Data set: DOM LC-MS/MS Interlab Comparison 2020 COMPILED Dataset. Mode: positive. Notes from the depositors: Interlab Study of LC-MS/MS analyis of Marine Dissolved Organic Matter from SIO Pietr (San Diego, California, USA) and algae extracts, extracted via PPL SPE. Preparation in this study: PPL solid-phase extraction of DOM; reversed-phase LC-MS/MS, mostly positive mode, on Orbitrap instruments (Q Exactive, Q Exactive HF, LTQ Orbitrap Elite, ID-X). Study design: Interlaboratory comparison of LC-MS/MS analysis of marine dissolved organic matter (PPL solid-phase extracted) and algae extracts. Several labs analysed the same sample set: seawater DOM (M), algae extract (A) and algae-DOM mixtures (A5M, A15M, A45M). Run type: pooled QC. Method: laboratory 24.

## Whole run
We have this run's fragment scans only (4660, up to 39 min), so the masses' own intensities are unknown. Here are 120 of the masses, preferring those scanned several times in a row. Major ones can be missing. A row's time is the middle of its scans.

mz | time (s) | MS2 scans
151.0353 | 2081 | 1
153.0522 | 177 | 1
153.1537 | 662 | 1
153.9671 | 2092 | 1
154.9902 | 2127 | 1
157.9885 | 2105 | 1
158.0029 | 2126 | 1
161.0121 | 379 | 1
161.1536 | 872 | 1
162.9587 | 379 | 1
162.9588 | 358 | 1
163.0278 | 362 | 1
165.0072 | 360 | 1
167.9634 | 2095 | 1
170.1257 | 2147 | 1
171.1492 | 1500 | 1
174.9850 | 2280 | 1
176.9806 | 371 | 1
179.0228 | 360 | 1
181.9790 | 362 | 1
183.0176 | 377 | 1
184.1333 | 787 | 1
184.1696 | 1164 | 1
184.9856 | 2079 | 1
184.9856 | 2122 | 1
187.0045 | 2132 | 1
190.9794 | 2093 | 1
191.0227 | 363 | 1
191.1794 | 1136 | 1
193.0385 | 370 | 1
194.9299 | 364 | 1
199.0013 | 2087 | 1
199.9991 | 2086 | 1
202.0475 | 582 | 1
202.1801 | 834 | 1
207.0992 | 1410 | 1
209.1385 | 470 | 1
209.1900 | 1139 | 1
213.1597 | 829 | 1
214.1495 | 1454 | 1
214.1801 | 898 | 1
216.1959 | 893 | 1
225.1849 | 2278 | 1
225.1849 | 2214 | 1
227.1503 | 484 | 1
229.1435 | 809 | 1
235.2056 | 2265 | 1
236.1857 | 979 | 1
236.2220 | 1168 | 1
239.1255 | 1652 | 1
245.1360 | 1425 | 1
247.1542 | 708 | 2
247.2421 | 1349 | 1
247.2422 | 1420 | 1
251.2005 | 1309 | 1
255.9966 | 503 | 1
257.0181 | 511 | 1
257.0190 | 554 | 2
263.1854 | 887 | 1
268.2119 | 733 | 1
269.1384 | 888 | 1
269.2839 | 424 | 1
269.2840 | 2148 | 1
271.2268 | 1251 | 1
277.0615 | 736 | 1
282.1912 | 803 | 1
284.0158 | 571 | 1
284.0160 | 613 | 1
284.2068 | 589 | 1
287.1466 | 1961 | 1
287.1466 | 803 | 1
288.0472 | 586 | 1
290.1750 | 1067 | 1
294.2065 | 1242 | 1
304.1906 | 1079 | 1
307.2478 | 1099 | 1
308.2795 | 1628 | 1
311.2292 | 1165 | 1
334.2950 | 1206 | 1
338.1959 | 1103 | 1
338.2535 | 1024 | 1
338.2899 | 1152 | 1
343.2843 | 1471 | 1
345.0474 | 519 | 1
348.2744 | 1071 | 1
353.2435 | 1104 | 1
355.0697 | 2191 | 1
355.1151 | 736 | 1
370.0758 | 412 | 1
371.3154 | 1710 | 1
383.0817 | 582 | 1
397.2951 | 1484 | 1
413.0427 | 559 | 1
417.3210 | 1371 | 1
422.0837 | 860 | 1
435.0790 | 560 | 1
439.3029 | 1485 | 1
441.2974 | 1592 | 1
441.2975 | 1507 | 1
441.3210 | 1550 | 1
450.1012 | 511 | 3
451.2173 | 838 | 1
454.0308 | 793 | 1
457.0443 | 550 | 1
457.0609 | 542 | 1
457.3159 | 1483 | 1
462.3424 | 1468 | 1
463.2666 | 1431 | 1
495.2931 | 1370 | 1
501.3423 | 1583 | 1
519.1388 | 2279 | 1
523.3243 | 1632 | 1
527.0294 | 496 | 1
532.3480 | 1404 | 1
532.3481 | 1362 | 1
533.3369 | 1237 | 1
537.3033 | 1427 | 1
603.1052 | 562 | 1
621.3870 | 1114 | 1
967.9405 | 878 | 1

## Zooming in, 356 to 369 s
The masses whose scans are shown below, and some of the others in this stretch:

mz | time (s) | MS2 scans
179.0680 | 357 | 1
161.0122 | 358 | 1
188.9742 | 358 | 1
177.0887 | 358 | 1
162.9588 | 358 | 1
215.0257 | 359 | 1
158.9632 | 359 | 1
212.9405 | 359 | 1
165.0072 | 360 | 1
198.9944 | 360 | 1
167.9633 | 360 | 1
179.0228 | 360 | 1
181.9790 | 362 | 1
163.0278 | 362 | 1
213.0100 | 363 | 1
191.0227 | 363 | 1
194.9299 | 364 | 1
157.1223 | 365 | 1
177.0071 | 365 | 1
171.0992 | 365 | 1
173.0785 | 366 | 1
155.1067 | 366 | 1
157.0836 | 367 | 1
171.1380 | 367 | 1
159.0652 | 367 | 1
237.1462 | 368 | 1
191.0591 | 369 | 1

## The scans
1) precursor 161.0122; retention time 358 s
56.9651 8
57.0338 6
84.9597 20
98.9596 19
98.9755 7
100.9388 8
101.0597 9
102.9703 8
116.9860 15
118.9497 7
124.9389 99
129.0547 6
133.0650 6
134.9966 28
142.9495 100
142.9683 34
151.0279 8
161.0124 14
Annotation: Likely inorganic or metal-containing ion.

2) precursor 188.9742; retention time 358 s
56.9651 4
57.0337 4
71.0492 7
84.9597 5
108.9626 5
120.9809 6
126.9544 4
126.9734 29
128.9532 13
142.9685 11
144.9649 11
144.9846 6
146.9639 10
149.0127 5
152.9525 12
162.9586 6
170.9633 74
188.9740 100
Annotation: Likely inorganic or metal-containing ion.

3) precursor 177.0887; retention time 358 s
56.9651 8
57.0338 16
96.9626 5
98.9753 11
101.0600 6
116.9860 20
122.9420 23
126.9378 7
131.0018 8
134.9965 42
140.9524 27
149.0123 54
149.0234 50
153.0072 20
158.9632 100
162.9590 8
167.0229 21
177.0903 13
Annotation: The ion is C9H14NaO2+. Another ion of the same compound would help confirm this. Much of the strong signal is not assigned to this ion.

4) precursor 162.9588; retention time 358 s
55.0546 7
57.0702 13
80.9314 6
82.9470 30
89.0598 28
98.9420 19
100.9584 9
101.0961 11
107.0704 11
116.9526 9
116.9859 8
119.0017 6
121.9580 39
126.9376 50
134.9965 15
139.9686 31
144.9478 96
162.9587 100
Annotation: Losses from the precursor: H2O to 144.9478, 2 H2O to 126.9376, CH2O2 + H2O to 98.9420.

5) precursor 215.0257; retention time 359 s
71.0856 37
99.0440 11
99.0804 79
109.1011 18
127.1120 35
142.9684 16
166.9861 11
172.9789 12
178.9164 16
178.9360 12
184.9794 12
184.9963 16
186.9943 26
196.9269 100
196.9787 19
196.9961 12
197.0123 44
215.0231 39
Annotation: Losses from the precursor: C2H4 to 186.9943, C3H6 to 172.9789.

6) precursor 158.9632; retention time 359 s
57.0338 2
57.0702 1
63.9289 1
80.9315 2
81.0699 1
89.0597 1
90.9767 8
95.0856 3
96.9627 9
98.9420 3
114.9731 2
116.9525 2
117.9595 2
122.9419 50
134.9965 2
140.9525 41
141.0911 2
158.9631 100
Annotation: Likely salt cluster ion.

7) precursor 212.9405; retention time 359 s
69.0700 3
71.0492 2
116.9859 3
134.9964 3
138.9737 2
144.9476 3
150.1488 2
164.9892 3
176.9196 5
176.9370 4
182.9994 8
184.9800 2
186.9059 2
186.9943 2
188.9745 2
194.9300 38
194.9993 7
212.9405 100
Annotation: Tentative formulas, best first: C5H2BrN4O+ 0.33. Losses from the precursor: H2O to 194.9300, 2 H2O to 176.9196.

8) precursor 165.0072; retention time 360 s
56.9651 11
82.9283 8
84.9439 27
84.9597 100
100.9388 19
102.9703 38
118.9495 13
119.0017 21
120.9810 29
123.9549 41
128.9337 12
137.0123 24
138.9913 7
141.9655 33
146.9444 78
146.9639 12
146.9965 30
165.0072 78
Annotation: Probably not a sample metabolite as such: calcium adduct ion, CaC3H9O5+.

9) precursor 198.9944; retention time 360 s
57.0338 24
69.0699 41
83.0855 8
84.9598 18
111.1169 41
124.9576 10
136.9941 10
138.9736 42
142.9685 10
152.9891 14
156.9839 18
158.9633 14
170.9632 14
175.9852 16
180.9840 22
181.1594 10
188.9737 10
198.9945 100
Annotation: Probably not a sample metabolite as such: calcium adduct ion, CaC3H11O5S+.

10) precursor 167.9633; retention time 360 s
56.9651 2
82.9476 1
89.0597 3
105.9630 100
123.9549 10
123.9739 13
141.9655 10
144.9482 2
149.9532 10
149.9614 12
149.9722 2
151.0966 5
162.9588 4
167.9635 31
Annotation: Likely inorganic or metal-containing ion.

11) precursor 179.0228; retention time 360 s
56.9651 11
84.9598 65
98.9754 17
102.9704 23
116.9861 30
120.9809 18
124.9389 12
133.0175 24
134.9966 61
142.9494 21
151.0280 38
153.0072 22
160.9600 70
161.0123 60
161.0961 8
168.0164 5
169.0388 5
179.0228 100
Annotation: Probably not a sample metabolite as such: calcium adduct ion, CaC4H11O5+.

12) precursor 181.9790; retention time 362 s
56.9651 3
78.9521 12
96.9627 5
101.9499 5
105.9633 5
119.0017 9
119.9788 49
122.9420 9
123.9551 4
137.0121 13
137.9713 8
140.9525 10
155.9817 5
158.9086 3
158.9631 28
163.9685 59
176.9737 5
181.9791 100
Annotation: Likely inorganic or metal-containing ion.

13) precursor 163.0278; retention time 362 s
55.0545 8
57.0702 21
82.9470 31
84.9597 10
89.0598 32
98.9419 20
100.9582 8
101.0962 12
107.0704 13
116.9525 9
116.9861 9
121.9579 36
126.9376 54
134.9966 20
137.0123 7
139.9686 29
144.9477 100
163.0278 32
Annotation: Losses from the precursor: C2H4 to 134.9966. Small ions: 55.0545 C4H7+.

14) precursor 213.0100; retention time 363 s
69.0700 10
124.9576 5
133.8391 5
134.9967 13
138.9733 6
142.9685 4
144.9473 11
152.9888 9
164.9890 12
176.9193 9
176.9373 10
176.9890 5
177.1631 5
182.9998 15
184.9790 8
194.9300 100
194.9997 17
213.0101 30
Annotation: Losses from the precursor: H2O to 194.9997, CH2O to 182.9998, C5H8 to 144.9473.

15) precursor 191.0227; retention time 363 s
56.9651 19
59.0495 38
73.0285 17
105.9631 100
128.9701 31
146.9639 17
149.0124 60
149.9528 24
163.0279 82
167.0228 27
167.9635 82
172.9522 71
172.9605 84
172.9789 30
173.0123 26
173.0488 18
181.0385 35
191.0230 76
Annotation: Likely metal adduct ion.

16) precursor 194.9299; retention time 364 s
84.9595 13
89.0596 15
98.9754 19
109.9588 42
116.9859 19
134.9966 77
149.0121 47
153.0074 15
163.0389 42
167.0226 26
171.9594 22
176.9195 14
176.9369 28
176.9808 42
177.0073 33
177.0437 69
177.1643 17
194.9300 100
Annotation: Losses from the precursor: H2O to 176.9195.

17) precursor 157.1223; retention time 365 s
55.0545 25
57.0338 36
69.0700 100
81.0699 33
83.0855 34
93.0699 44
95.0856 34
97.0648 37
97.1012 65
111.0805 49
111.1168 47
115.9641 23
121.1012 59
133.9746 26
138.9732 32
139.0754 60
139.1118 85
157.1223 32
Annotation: C9H17O2+; most likely C9H16O2 as [M+H]+. No structure assigned. Class: Lactones.
Peak assignments: 157.1223 precursor; 139.1118 C9H15O+ (H2O lost); 121.1012 C9H13+ (2 H2O lost); 111.1168 C8H15+ (CH2O2 lost); 111.0805 C7H11O+ (C2H6O lost); 97.1012 C7H13+ (C2H4O2 lost); 97.0648 C6H9O+ (C3H8O lost); 95.0856 C7H11+ (C2H6O2 lost); 93.0699 C7H9+; 83.0855 C6H11+ (C3H6O2 lost); 81.0699 C6H9+ (C3H8O2 lost); 69.0700 C5H9+ (C4H8O2 lost); 57.0338 C3H5O+; 55.0545 C4H7+
Chance of each structure for C9H16O2 [M+H]+: Hept-trans-2-en-1-yl acetate, CCCCC=CCOC(C)=O, p=0.03; hex-2-en-1-yl propanoate, CCCC=CCOC(=O)CC, p=0.03; Delta-nonalactone, CCCCC1CCCC(=O)O1, p=0.03; Allyl hexanoate, C=CCOC(=O)CCCCC, p=0.03; other, p=0.88

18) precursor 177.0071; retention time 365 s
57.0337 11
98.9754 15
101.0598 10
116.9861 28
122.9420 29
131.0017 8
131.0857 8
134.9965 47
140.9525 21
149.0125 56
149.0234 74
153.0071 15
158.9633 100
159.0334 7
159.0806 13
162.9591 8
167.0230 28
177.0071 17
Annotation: Probably not a sample metabolite as such: calcium adduct ion, CaC4H9O5+.

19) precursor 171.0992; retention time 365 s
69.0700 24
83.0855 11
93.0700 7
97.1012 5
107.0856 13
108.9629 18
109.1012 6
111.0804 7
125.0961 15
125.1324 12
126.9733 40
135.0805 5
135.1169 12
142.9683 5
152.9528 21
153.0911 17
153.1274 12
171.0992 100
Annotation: Not annotated.

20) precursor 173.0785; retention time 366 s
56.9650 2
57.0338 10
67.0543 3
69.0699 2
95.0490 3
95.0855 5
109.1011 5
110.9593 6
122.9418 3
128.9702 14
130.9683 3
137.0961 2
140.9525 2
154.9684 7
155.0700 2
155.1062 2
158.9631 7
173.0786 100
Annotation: Ion formula probably C6H14NaO4+. A better scan would help confirm this.

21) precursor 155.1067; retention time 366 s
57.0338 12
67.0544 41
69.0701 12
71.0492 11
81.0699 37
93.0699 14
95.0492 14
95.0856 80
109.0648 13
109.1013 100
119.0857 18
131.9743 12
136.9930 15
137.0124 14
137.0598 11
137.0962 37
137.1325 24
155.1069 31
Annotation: The ion is C9H15O2+.
Peak assignments: 155.1069 precursor; 137.0962 C9H13O+ (H2O lost); 119.0857 C9H11+ (2 H2O lost); 109.1013 C8H13+ (CH2O2 lost); 109.0648 C7H9O+ (C2H6O lost); 95.0856 C7H11+ (C2H4O2 lost); 95.0492 C6H7O+ (C3H8O lost); 93.0699 C7H9+ (C2H6O2 lost); 81.0699 C6H9+ (C3H6O2 lost); 71.0492 C4H7O+ (C5H8O lost); 69.0701 C5H9+ (C4H6O2 lost); 67.0544 C5H7+ (C4H8O2 lost); 57.0338 C3H5O+ (C6H10O lost)

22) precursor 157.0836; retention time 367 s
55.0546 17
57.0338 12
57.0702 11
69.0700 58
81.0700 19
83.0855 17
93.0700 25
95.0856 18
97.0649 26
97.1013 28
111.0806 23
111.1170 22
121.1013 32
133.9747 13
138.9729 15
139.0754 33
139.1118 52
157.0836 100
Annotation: C6H14NaO3+; most likely C6H14O3 as [M+Na]+. No structure assigned.

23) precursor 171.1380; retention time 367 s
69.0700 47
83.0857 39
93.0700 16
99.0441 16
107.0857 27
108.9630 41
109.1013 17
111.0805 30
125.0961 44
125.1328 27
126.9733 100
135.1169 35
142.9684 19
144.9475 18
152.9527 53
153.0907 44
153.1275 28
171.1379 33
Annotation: C10H19O2+; most likely C10H18O2 as [M+H]+. No structure assigned.
Peak assignments: 171.1379 precursor; 153.1275 C10H17O+ (H2O lost); 135.1169 C10H15+ (2 H2O lost); 125.1328 C9H17+ (CH2O2 lost); 125.0961 C8H13O+ (C2H6O lost); 111.0805 C7H11O+ (C3H8O lost); 109.1013 C8H13+ (C2H6O2 lost); 107.0857 C8H11+; 99.0441 C5H7O2+ (C5H12 lost); 93.0700 C7H9+; 83.0857 C6H11+ (C4H8O2 lost); 69.0700 C5H9+

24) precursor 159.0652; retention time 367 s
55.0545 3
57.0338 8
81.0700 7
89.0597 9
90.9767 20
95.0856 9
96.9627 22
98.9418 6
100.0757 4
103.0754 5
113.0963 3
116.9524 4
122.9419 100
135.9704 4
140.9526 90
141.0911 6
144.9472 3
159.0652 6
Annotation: The ion is C7H11O4+. A better scan would help confirm this.

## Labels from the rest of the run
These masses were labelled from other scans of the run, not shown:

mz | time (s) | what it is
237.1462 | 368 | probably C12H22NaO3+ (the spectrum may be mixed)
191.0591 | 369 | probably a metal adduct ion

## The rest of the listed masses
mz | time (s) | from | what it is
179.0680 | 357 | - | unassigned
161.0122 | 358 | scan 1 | probably an inorganic or metal-containing ion
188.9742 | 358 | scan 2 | probably an inorganic or metal-containing ion
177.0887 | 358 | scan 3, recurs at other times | probably C9H14NaO2+ (the spectrum may be mixed) (perhaps background, or a peak's tail)
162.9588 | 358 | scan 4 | unassigned
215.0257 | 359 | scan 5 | unassigned
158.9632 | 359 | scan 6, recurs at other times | probably a salt cluster ion (perhaps background, or a peak's tail)
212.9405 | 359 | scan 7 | unassigned
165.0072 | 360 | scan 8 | probably a calcium adduct ion
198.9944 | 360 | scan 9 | probably a calcium adduct ion
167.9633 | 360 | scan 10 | probably an inorganic or metal-containing ion
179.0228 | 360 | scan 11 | probably a calcium adduct ion
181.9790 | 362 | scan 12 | probably an inorganic or metal-containing ion
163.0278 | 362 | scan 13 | unassigned
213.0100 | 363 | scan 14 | unassigned
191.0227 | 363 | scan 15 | probably a metal adduct ion
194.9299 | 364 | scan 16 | unassigned
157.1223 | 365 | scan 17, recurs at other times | probably C9H16O2 [M+H]+ (perhaps background, or a peak's tail)
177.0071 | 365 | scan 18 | probably a calcium adduct ion
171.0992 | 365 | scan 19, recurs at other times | unassigned (perhaps background, or a peak's tail)
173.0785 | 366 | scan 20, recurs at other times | tentatively C6H14NaO4+ (perhaps background, or a peak's tail)
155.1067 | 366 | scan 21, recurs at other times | C9H15O2+ (perhaps background, or a peak's tail)
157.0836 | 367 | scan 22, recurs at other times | probably C6H14O3 [M+Na]+ (perhaps background, or a peak's tail)
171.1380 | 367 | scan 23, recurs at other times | probably C10H18O2 [M+H]+ (perhaps background, or a peak's tail)
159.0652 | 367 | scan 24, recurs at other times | probably C7H11O4+ (perhaps background, or a peak's tail)